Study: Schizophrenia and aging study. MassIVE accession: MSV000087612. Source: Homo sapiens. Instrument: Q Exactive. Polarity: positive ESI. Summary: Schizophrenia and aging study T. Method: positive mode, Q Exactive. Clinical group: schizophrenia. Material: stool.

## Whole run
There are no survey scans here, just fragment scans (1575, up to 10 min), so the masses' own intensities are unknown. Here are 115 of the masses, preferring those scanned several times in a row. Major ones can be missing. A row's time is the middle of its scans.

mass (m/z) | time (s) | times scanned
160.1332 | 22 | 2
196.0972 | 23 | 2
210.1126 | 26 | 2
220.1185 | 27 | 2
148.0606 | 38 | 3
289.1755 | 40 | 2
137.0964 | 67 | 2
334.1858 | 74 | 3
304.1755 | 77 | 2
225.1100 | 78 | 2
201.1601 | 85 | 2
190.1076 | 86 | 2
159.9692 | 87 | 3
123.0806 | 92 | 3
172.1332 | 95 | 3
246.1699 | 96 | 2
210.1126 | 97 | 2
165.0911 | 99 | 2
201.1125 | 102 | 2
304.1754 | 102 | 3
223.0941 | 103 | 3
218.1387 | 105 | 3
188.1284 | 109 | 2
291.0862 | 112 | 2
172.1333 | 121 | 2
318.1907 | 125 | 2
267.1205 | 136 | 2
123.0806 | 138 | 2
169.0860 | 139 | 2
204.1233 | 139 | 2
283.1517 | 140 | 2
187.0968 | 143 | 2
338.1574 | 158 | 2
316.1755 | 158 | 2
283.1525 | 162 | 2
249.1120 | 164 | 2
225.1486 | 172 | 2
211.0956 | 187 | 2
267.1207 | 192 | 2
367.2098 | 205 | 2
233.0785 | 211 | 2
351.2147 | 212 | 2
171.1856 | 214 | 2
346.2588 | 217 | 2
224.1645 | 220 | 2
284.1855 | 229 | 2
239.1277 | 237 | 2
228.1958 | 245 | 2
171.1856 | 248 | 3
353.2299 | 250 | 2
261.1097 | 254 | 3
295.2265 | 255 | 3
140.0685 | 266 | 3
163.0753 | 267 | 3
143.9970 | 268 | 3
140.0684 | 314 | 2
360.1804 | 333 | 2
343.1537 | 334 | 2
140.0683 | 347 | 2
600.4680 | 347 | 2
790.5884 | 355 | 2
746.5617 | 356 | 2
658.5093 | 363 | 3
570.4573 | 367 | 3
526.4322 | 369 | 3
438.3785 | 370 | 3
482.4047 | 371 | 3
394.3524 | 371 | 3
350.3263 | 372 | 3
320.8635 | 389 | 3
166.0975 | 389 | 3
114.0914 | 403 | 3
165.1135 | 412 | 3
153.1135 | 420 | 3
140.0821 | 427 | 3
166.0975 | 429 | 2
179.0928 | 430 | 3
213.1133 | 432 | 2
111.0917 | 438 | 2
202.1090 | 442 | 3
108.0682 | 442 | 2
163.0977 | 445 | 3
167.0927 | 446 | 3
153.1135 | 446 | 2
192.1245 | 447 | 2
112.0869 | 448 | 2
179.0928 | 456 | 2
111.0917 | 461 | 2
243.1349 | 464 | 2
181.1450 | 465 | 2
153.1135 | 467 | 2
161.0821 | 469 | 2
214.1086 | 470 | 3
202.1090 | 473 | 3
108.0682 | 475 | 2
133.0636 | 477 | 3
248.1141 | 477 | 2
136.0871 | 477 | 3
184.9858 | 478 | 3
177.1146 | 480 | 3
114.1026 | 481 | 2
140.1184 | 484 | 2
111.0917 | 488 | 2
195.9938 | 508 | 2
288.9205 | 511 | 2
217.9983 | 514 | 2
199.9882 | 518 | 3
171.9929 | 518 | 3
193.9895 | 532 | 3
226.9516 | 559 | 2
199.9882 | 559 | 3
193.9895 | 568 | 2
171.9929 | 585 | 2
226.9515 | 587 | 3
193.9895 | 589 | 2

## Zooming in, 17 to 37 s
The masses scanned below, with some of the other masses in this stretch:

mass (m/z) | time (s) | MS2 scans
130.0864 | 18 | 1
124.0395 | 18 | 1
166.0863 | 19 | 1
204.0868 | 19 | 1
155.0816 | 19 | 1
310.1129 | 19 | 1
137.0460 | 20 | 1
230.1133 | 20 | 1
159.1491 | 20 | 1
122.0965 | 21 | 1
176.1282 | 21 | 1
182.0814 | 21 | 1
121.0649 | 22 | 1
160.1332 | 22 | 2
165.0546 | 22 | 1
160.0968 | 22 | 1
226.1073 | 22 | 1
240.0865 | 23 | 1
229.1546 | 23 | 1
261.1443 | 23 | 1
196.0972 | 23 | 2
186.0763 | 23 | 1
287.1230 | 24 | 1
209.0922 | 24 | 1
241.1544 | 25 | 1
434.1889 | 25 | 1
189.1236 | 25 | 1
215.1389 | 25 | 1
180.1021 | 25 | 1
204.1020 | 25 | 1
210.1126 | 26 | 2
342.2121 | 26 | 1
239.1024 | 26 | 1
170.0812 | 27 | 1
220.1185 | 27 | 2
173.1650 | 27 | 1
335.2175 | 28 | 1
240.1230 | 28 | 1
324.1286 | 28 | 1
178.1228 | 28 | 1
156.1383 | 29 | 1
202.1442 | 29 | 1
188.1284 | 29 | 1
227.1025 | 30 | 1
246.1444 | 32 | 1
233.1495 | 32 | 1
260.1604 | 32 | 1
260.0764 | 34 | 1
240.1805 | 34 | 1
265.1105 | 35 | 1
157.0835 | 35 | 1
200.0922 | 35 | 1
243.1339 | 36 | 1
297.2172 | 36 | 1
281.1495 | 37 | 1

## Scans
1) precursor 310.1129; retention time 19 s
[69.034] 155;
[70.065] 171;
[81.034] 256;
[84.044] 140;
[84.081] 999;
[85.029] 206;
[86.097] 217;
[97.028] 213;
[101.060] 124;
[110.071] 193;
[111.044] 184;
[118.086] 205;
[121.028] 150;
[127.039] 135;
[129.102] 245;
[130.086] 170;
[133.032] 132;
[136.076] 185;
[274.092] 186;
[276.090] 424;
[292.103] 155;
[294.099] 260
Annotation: Likely formula C11H19NO9 ([M+H]+, ion C11H20NO9+).
Candidates for C11H19NO9 [M+H]+, with the chance of each:
  0.11 N-acetylneuraminate, CC(=O)NC1C(O)CC(O)(C(=O)O)OC1C(O)C(O)CO
  0.08 Aceneuramic acid, CC(=O)NC(C(O)CC(=O)C(=O)O)C(O)C(O)C(O)CO
  0.06 CC(=O)NC(C(O)C(O)CO)C1OC(O)(C(=O)O)CC1O
  0.05 CC(=O)NC1C(O)CC(O)(C(=O)O)OC(C(O)CO)C1O
  0.03 CC(=O)NC1CC(O)(C(=O)O)OC(C(O)C(O)CO)C1O
  0.67 none of these
Peak assignments:
  292.103 C11H18NO8+ (loss of H2O)
  274.092 C11H16NO7+ (loss of 2 H2O)
  136.076 C8H10NO+
  130.086 C6H12NO2+
  127.039 C6H7O3+
  121.028 C7H5O2+
  118.086 C5H12NO2+
  111.044 C6H7O2+
  101.060 C5H9O2+
  97.028 C5H5O2+
  86.097 C5H12N+
  85.029 C4H5O2+
  84.081 C5H10N+
  84.044 C4H6NO+
  81.034 C5H5O+
  70.065 C4H8N+
  69.034 C4H5O+

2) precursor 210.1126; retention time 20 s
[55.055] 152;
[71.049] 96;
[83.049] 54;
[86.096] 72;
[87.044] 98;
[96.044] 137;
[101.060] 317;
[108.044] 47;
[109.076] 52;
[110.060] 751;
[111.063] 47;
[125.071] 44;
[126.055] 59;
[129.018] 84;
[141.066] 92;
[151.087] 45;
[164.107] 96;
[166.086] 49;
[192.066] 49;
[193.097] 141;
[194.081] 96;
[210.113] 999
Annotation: Likely formula C11H15NO3 ([M+H]+, ion C11H16NO3+).
Peak assignments:
  210.113 precursor
  194.081 C10H12NO3+ (loss of CH4)
  166.086 C9H12NO2+ (loss of C2H4O)
  164.107 C10H14NO+ (loss of CH2O2)
  126.055 C6H8NO2+ (loss of C5H8O)
  110.060 C6H8NO+
  108.044 C6H6NO+
  101.060 C5H9O2+
  96.044 C5H6NO+
  87.044 C4H7O2+
  86.096 C5H12N+
  83.049 C5H7O+
  71.049 C4H7O+
  55.055 C4H7+

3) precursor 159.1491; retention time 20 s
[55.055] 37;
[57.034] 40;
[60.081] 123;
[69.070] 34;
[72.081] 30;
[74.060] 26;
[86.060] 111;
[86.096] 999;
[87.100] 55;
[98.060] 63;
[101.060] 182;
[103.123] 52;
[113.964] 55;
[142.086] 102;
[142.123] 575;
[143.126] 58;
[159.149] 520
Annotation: C8H18N2O, seen as [M+H]+. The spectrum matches C3:0 Cadaverine, CCC(=O)NCCCCCN (MSI level 2).
Peak assignments:
  159.149 precursor
  142.123 C8H16NO+ (loss of NH3)
  103.123 C5H15N2+ (piece *NCCCCCN)
  86.096 C5H12N+ (piece *CCCCCN)
  86.060 C4H8NO+ (piece *CNC(=O)CC)
  74.060 C3H8NO+ (loss of C5H11N)
  69.070 C5H9+ (loss of C3H10N2O)
  60.081 C3H10N+ (loss of C5H9NO)
  57.034 C3H5O+

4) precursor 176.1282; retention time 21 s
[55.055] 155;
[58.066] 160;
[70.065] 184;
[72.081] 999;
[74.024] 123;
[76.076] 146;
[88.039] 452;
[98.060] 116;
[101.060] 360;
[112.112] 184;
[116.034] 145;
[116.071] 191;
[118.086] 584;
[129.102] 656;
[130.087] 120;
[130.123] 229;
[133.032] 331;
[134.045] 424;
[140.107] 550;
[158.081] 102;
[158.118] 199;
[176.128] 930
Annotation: Likely formula C8H17NO3 ([M+H]+, ion C8H18NO3+).
Candidates for C8H17NO3 [M+H]+, with the chance of each:
  0.33 5-(2-hydroxypropylamino)pentanoic acid, CC(O)CNCCCCC(=O)O
  0.06 5-(1-hydroxypropan-2-ylamino)pentanoic acid, CC(CO)NCCCCC(=O)O
  0.61 none of these
Peak assignments:
  176.128 precursor
  158.118 C8H16NO2+ (loss of H2O)
  140.107 C8H14NO+ (loss of 2 H2O)
  130.123 C7H16NO+ (loss of CH2O2)
  130.087 C6H12NO2+ (loss of C2H6O)
  118.086 C5H12NO2+ (loss of C3H6O)
  116.071 C5H10NO2+ (loss of C3H8O)
  112.112 C7H14N+ (loss of CH2O2 + H2O)
  101.060 C5H9O2+ (loss of C3H9NO)
  98.060 C5H8NO+
  88.039 C3H6NO2+ (loss of C5H12O)
  76.076 C3H10NO+
  74.024 C2H4NO2+
  72.081 C4H10N+
  70.065 C4H8N+
  58.066 C3H8N+
  55.055 C4H7+

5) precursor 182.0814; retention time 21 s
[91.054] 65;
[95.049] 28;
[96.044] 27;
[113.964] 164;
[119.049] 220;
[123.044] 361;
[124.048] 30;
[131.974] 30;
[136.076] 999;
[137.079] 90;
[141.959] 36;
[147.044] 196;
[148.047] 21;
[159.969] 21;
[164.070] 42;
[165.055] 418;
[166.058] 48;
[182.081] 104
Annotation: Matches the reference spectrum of Tyrosine. Formula C9H11NO3, ion [M+H]+, structure c1(O)ccc(CC(N)C(=O)O)cc1. (Organic acids and derivatives / Carboxylic acids and derivatives).
Peak assignments:
  182.081 precursor
  165.055 C9H9O3+ (loss of NH3)
  147.044 C9H7O2+ (loss of H2O + NH3)
  136.076 C8H10NO+ (loss of CH2O2)
  123.044 C7H7O2+ (loss of C2H5NO)
  119.049 C8H7O+ (loss of CH5NO2)
  95.049 C6H7O+ (loss of C3H5NO2)
  91.054 C7H7+ (loss of C2H5NO3)

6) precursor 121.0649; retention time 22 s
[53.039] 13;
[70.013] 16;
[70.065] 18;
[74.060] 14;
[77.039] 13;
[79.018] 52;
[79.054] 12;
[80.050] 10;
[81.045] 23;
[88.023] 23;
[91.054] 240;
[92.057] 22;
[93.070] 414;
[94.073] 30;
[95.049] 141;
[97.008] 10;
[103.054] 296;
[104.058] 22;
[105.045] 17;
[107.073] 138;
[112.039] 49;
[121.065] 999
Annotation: Ion formula C8H9O+; adduct and structure open.
Peak assignments:
  121.065 precursor
  103.054 C8H7+ (loss of H2O)
  95.049 C6H7O+ (loss of C2H2)
  93.070 C7H9+ (loss of CO)
  91.054 C7H7+ (loss of CH2O)
  79.018 C5H3O+ (loss of C3H6)

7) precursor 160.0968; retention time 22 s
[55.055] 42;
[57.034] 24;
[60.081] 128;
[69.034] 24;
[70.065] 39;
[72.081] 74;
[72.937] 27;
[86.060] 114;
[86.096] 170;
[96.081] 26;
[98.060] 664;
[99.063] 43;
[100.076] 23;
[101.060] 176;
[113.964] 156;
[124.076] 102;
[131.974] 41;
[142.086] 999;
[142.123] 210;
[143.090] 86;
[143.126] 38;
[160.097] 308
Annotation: Likely formula C7H13NO3 ([M+H]+, ion C7H14NO3+).
Candidates for C7H13NO3 [M+H]+, with the chance of each:
  0.19 1-(2,3-dihydroxypropyl)pyrrolidin-2-one, O=C1CCCN1CC(O)CO (in silico)
  0.81 none of these
Peak assignments:
  160.097 precursor
  142.086 C7H12NO2+ (loss of H2O)
  124.076 C7H10NO+ (loss of 2 H2O)
  101.060 C5H9O2+ (loss of C2H5NO)
  98.060 C5H8NO+ (loss of C2H6O2)
  86.096 C5H12N+ (loss of C2H2O3)
  86.060 C4H8NO+ (loss of C3H6O2)
  72.081 C4H10N+ (loss of C3H4O3)
  60.081 C3H10N+
  55.055 C4H7+

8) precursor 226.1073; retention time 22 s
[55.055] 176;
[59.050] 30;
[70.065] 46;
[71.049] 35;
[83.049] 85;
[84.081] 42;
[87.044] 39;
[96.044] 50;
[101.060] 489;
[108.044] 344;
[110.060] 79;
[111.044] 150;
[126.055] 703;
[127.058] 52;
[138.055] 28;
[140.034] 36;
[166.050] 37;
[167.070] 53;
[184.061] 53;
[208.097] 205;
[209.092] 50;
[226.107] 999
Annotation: Likely formula C11H15NO4 ([M+H]+, ion C11H16NO4+).
Peak assignments:
  226.107 precursor
  208.097 C11H14NO3+ (loss of H2O)
  184.061 C8H10NO4+ (loss of C3H6)
  167.070 C9H11O3+ (loss of C2H5NO)
  166.050 C8H8NO3+ (loss of C3H8O)
  140.034 C6H6NO3+ (loss of C5H10O)
  126.055 C6H8NO2+
  111.044 C6H7O2+
  110.060 C6H8NO+
  108.044 C6H6NO+
  101.060 C5H9O2+
  96.044 C5H6NO+
  87.044 C4H7O2+
  84.081 C5H10N+
  83.049 C5H7O+
  71.049 C4H7O+
  70.065 C4H8N+
  59.050 C3H7O+
  55.055 C4H7+

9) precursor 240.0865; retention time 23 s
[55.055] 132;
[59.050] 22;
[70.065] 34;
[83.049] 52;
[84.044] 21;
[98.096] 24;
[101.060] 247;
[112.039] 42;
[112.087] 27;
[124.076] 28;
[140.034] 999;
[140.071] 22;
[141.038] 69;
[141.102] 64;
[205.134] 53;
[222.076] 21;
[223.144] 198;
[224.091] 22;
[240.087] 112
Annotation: Likely formula C11H13NO5 ([M+H]+, ion C11H14NO5+).
Peak assignments:
  240.087 precursor
  140.034 C6H6NO3+
  112.039 C5H6NO2+
  101.060 C5H9O2+
  83.049 C5H7O+
  55.055 C4H7+

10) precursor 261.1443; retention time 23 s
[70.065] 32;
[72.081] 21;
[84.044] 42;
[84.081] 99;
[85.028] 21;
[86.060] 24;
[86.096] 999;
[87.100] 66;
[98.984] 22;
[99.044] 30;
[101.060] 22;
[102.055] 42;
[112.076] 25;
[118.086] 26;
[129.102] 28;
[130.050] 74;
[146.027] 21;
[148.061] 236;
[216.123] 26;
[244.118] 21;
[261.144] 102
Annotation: Tentative: Leu-Glu (C11H20N2O5, [M+H]+), CC(C)CC(N)C(=O)NC(CCC(=O)O)C(=O)O, or a close isomer. Class: Organic acids and derivatives > Carboxylic acids and derivatives.
Peak assignments:
  261.144 precursor
  148.061 C5H10NO4+
  130.050 C5H8NO3+
  129.102 C6H13N2O+
  118.086 C5H12NO2+
  102.055 C4H8NO2+
  86.096 C5H12N+
  85.028 C4H5O2+
  84.081 C5H10N+
  84.044 C4H6NO+
  72.081 C4H10N+
  70.065 C4H8N+

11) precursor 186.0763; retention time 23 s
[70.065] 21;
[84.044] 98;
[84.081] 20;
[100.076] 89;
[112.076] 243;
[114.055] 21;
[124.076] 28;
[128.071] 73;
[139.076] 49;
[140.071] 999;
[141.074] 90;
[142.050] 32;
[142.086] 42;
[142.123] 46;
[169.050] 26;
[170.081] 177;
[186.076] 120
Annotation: Ion formula C8H12NO4+; adduct and structure open.
Candidates for C8H11NO4 [M+H]+, with the chance of each:
  0.23 1-(2-oxopropanoyl)pyrrolidine-2-carboxylic acid, CC(=O)C(=O)N1CCCC1C(=O)O
  0.77 none of these
Peak assignments:
  186.076 precursor
  142.086 C7H12NO2+ (loss of CO2)
  140.071 C7H10NO2+ (loss of CH2O2)
  128.071 C6H10NO2+ (loss of C2H2O2)
  112.076 C6H10NO+ (loss of C2H2O3)
  100.076 C5H10NO+ (loss of C3H2O3)
  84.044 C4H6NO+

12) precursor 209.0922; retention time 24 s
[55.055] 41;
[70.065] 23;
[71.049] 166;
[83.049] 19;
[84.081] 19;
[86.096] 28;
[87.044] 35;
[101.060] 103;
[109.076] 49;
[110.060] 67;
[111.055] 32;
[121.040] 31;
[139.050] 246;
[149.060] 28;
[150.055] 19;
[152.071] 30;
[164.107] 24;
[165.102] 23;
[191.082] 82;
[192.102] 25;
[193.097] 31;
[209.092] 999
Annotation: Likely formula C10H12N2O3 ([M+H]+, ion C10H13N2O3+).
Peak assignments:
  209.092 precursor
  191.082 C10H11N2O2+ (loss of H2O)
  165.102 C9H13N2O+ (loss of CO2)
  152.071 C8H10NO2+ (loss of C2H3NO)
  150.055 C8H8NO2+ (loss of C2H5NO)
  149.060 C9H9O2+ (loss of CH4N2O)
  139.050 C6H7N2O2+ (loss of C4H6O)
  121.040 C6H5N2O+ (loss of C4H8O2)
  111.055 C5H7N2O+ (loss of C5H6O2)
  110.060 C6H8NO+ (loss of C4H5NO2)
  109.076 C6H9N2+
  101.060 C5H9O2+
  87.044 C4H7O2+
  84.081 C5H10N+
  83.049 C5H7O+
  71.049 C4H7O+
  70.065 C4H8N+
  55.055 C4H7+

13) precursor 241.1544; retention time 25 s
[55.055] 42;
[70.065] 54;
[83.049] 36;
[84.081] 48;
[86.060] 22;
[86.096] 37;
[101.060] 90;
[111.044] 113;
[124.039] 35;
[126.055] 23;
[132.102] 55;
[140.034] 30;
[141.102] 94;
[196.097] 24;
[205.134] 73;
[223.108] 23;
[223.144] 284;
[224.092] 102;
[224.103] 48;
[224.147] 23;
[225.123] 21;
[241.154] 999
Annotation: Ion formula C12H21N2O3+; adduct and structure open.
Peak assignments:
  241.154 precursor
  225.123 C11H17N2O3+ (loss of CH4)
  223.144 C12H19N2O2+ (loss of H2O)
  205.134 C12H17N2O+ (loss of 2 H2O)
  196.097 C10H14NO3+ (loss of C2H7N)
  141.102 C7H13N2O+
  140.034 C6H6NO3+
  132.102 C6H14NO2+
  126.055 C6H8NO2+
  124.039 C6H6NO2+
  111.044 C6H7O2+
  101.060 C5H9O2+
  86.096 C5H12N+
  86.060 C4H8NO+
  84.081 C5H10N+
  83.049 C5H7O+
  70.065 C4H8N+
  55.055 C4H7+

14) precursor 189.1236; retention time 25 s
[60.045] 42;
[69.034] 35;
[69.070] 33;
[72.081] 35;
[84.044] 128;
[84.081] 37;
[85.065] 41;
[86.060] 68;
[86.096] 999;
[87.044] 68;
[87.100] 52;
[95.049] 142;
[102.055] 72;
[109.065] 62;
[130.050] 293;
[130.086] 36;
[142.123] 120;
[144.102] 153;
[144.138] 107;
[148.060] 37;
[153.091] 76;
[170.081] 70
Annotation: Likely formula C8H16N2O3 ([M+H]+, ion C8H17N2O3+).
Peak assignments:
  144.102 C7H14NO2+ (loss of CH3NO)
  130.050 C5H8NO3+ (loss of C3H9N)
  109.065 C7H9O+
  102.055 C4H8NO2+ (loss of C4H9NO)
  95.049 C6H7O+
  87.044 C4H7O2+
  86.096 C5H12N+
  86.060 C4H8NO+
  85.065 C5H9O+
  84.044 C4H6NO+
  60.045 C2H6NO+

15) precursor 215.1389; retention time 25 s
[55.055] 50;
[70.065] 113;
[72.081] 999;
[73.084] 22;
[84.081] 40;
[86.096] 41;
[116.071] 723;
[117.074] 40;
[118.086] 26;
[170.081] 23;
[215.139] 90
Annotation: Valylproline, C10H18N2O3, [M+H]+, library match (level 2). SMILES CC(C)C(N)C(=O)N1CCCC1C(=O)O.
Peak assignments:
  215.139 precursor
  170.081 C8H12NO3+ (loss of C2H7N)
  118.086 C5H12NO2+ (loss of C5H7NO)
  116.071 C5H10NO2+ (piece *N1CCCC1C(=O)O)
  86.096 C5H12N+
  84.081 C5H10N+
  72.081 C4H10N+ valine immonium
  70.065 C4H8N+ pyrrolinium (proline/pyrrolidine immonium)
  55.055 C4H7+

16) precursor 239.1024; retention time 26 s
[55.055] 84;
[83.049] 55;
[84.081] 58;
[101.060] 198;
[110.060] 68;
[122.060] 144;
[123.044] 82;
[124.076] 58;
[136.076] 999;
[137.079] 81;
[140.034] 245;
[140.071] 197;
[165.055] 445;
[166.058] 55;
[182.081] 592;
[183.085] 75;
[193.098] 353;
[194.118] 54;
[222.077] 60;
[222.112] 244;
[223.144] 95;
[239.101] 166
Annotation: [M+H]+ of C11H14N2O4. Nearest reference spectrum Gly-Tyr, NCC(=O)NC(Cc1ccc(O)cc1)C(=O)O; the fit is partial, so an isomer is as likely.
Peak assignments:
  239.101 precursor
  222.077 C11H12NO4+ (loss of NH3)
  193.098 C10H13N2O2+ (loss of CH2O2)
  182.081 C9H12NO3+ (loss of C2H3NO)
  165.055 C9H9O3+ (loss of C2H6N2O)
  140.071 C7H10NO2+ (loss of C4H5NO2)
  140.034 C6H6NO3+ (loss of C5H9NO)
  136.076 C8H10NO+
  123.044 C7H7O2+
  84.081 C5H10N+

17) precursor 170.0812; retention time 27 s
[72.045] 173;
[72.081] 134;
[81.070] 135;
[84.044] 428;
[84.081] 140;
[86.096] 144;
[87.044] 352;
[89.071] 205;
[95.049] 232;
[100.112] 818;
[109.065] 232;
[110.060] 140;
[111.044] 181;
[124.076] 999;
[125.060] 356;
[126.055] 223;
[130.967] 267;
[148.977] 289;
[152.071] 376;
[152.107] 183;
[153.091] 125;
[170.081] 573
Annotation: Ion formula C8H12NO3+; adduct and structure open.
Peak assignments:
  170.081 precursor
  152.071 C8H10NO2+ (loss of H2O)
  126.055 C6H8NO2+ (loss of C2H4O)
  125.060 C7H9O2+ (loss of CH3NO)
  124.076 C7H10NO+ (loss of CH2O2)
  111.044 C6H7O2+ (loss of C2H5NO)
  110.060 C6H8NO+ (loss of C2H4O2)
  109.065 C7H9O+ (loss of CH3NO2)
  95.049 C6H7O+ (loss of C2H5NO2)
  87.044 C4H7O2+ (loss of C4H5NO)
  86.096 C5H12N+ (loss of C3O3)
  84.081 C5H10N+ (loss of C3H2O3)
  84.044 C4H6NO+ (loss of C4H6O2)
  81.070 C6H9+ (loss of C2H3NO3)
  72.081 C4H10N+ (loss of C4H2O3)
  72.045 C3H6NO+ (loss of C5H6O2)

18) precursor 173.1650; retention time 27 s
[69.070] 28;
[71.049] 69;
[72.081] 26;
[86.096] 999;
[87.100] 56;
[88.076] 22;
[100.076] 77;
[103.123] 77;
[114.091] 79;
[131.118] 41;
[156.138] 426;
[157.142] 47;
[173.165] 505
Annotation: Ion formula C9H21N2O+; adduct and structure open. Class: Carboximidic acids and derivatives.
Peak assignments:
  173.165 precursor
  156.138 C9H18NO+ (loss of NH3)
  131.118 C6H15N2O+ (loss of C3H6)
  114.091 C6H12NO+ (loss of C3H9N)
  103.123 C5H15N2+ (loss of C4H6O)
  100.076 C5H10NO+ (loss of C4H11N)
  86.096 C5H12N+ (loss of C4H9NO)
  71.049 C4H7O+

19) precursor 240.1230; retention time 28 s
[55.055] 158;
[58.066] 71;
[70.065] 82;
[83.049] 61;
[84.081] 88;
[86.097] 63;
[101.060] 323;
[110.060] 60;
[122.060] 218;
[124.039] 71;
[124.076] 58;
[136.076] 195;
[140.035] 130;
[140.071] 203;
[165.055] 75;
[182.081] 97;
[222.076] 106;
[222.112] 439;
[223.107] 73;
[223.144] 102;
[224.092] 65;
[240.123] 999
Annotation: Ion formula C12H18NO4+; adduct and structure open.
Peak assignments:
  240.123 precursor
  224.092 C11H14NO4+ (loss of CH4)
  222.112 C12H16NO3+ (loss of H2O)
  182.081 C9H12NO3+ (loss of C3H6O)
  165.055 C9H9O3+ (loss of C3H9NO)
  140.071 C7H10NO2+
  140.035 C6H6NO3+
  136.076 C8H10NO+
  124.076 C7H10NO+
  124.039 C6H6NO2+
  122.060 C7H8NO+
  110.060 C6H8NO+
  101.060 C5H9O2+
  86.097 C5H12N+
  84.081 C5H10N+
  83.049 C5H7O+
  70.065 C4H8N+
  58.066 C3H8N+
  55.055 C4H7+

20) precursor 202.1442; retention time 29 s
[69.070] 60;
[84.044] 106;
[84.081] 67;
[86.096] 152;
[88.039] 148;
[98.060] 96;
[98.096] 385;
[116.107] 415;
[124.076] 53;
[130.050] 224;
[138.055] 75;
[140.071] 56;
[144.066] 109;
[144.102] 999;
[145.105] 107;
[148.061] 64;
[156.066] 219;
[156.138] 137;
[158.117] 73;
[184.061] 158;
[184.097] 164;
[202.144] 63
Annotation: Likely formula C10H19NO3 ([M+H]+, ion C10H20NO3+). Class: Carboxylic acids and derivatives.
Candidates for C10H19NO3 [M+H]+, with the chance of each:
  0.05 CCC(C)C(NCCC(C)=O)C(=O)O (in silico)
  0.05 CC(=O)CC(C)NC(C(=O)O)C(C)C
  0.04 CC(=O)CCNC(CC(C)C)C(=O)O (in silico)
  0.86 none of these
Peak assignments:
  202.144 precursor
  158.117 C8H16NO2+ (loss of C2H4O)
  156.138 C9H18NO+ (loss of CH2O2)
  144.102 C7H14NO2+ (loss of C3H6O)
  144.066 C6H10NO3+ (loss of C4H10)
  140.071 C7H10NO2+
  130.050 C5H8NO3+ (loss of C5H12)
  124.076 C7H10NO+
  116.107 C6H14NO+ (loss of C4H6O2)
  98.096 C6H12N+
  98.060 C5H8NO+
  88.039 C3H6NO2+
  86.096 C5H12N+
  84.081 C5H10N+
  84.044 C4H6NO+
  69.070 C5H9+

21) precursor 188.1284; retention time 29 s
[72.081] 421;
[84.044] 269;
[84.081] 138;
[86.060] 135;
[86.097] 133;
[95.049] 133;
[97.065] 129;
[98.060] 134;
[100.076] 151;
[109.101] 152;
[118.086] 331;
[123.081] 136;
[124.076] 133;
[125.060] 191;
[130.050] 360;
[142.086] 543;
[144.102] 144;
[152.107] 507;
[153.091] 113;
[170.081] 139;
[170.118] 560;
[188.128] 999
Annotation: Likely formula C9H17NO3 ([M+H]+, ion C9H18NO3+).
Peak assignments:
  188.128 precursor
  170.118 C9H16NO2+ (loss of H2O)
  153.091 C9H13O2+ (loss of H2O + NH3)
  152.107 C9H14NO+ (loss of 2 H2O)
  144.102 C7H14NO2+ (loss of C2H4O)
  142.086 C7H12NO2+ (loss of C2H6O)
  130.050 C5H8NO3+ (loss of C4H10)
  125.060 C7H9O2+
  124.076 C7H10NO+
  123.081 C8H11O+
  118.086 C5H12NO2+ (loss of C4H6O)
  109.101 C8H13+ (loss of CH5NO3)
  100.076 C5H10NO+ (loss of C4H8O2)
  98.060 C5H8NO+ (loss of C4H10O2)
  97.065 C6H9O+ (loss of C3H9NO2)
  95.049 C6H7O+
  86.097 C5H12N+
  86.060 C4H8NO+
  84.081 C5H10N+
  84.044 C4H6NO+
  72.081 C4H10N+

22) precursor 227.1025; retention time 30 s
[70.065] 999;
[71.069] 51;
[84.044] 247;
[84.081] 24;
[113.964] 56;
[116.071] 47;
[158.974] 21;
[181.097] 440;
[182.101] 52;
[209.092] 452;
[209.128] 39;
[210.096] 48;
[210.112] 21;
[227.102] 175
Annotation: Ion formula C10H15N2O4+; adduct and structure open. Class: Carboxylic acids and derivatives.
Peak assignments:
  227.102 precursor
  209.092 C10H13N2O3+ (loss of H2O)
  181.097 C9H13N2O2+ (loss of CH2O2)
  116.071 C5H10NO2+
  84.044 C4H6NO+
  70.065 C4H8N+

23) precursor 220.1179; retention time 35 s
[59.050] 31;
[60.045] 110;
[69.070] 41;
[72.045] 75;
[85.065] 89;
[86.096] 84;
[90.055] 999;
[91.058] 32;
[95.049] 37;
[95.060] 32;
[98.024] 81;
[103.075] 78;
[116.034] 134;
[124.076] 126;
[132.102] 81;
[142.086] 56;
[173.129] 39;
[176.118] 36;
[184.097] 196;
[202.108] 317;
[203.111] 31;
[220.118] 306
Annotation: Neutral formula C9H17NO5 ([M+H]+); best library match pantothenic acid, SMILES CC(C)(CO)C(O)C(=O)NCCC(=O)O.
Peak assignments:
  220.118 precursor
  202.108 C9H16NO4+ (loss of H2O)
  184.097 C9H14NO3+ (loss of 2 H2O)
  142.086 C7H12NO2+ (loss of C2H6O3)
  124.076 C7H10NO+
  116.034 C4H6NO3+ (piece *C(=O)NCCC(=O)O)
  103.075 C5H11O2+ (piece *C(O)C(C)(C)CO)
  98.024 C4H4NO2+
  95.049 C6H7O+
  90.055 C3H8NO2+
  86.096 C5H12N+
  85.065 C5H9O+
  72.045 C3H6NO+
  69.070 C5H9+
  59.050 C3H7O+

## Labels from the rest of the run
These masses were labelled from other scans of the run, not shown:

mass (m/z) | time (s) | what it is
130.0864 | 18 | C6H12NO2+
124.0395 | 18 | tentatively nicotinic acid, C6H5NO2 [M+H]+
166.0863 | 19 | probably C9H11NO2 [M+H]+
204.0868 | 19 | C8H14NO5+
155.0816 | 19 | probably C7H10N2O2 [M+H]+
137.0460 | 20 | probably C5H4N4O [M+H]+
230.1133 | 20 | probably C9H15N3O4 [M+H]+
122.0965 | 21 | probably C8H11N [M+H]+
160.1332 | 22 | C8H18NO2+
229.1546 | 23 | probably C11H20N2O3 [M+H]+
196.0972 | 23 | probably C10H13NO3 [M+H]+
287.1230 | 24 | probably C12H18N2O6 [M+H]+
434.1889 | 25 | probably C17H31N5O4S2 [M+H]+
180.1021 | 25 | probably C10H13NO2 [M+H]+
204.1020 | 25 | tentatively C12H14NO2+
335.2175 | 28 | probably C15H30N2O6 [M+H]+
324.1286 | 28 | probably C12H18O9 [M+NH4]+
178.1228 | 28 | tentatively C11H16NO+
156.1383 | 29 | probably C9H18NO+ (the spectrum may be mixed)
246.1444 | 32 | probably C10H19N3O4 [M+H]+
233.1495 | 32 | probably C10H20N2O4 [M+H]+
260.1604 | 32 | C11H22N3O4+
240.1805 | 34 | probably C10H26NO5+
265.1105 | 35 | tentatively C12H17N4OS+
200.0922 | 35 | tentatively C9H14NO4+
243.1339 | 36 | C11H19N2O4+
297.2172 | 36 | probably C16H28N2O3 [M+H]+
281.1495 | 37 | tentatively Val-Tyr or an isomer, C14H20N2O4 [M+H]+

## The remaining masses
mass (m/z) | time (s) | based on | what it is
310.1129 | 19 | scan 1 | probably C11H19NO9 [M+H]+
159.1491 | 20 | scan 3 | putatively C3:0 Cadaverine, C8H18N2O [M+H]+
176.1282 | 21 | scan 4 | probably C8H17NO3 [M+H]+
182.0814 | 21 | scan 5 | putatively Tyrosine, C9H11NO3 [M+H]+
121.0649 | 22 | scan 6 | C8H9O+
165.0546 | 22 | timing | probably [M+H-NH3]+ of the molecule that gives 182.0814 (putatively Tyrosine)
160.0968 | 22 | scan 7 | probably C7H13NO3 [M+H]+
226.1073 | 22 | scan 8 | probably C11H15NO4 [M+H]+
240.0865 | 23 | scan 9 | probably C11H13NO5 [M+H]+
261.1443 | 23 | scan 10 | tentatively Leu-Glu or an isomer, C11H20N2O5 [M+H]+
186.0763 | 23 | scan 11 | C8H12NO4+
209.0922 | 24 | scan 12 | probably C10H12N2O3 [M+H]+
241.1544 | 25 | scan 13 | C12H21N2O3+
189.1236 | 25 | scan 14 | probably C8H16N2O3 [M+H]+
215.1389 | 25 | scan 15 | putatively Valylproline, C10H18N2O3 [M+H]+
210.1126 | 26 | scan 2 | probably C11H15NO3 [M+H]+
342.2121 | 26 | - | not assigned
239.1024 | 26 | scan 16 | tentatively Gly-Tyr or an isomer, C11H14N2O4 [M+H]+
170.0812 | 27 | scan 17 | C8H12NO3+
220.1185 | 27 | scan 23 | putatively pantothenic acid, C9H17NO5 [M+H]+
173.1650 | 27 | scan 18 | C9H21N2O+
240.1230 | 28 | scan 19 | C12H18NO4+
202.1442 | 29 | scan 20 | probably C10H19NO3 [M+H]+
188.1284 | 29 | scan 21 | probably C9H17NO3 [M+H]+
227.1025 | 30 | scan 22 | C10H15N2O4+
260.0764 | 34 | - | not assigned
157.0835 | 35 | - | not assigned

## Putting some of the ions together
- At 21 s, 2 masses probably come from one molecule, putatively Tyrosine (C9H11NO3): 182.0814 [M+H]+ and 165.0546 [M+H-NH3]+.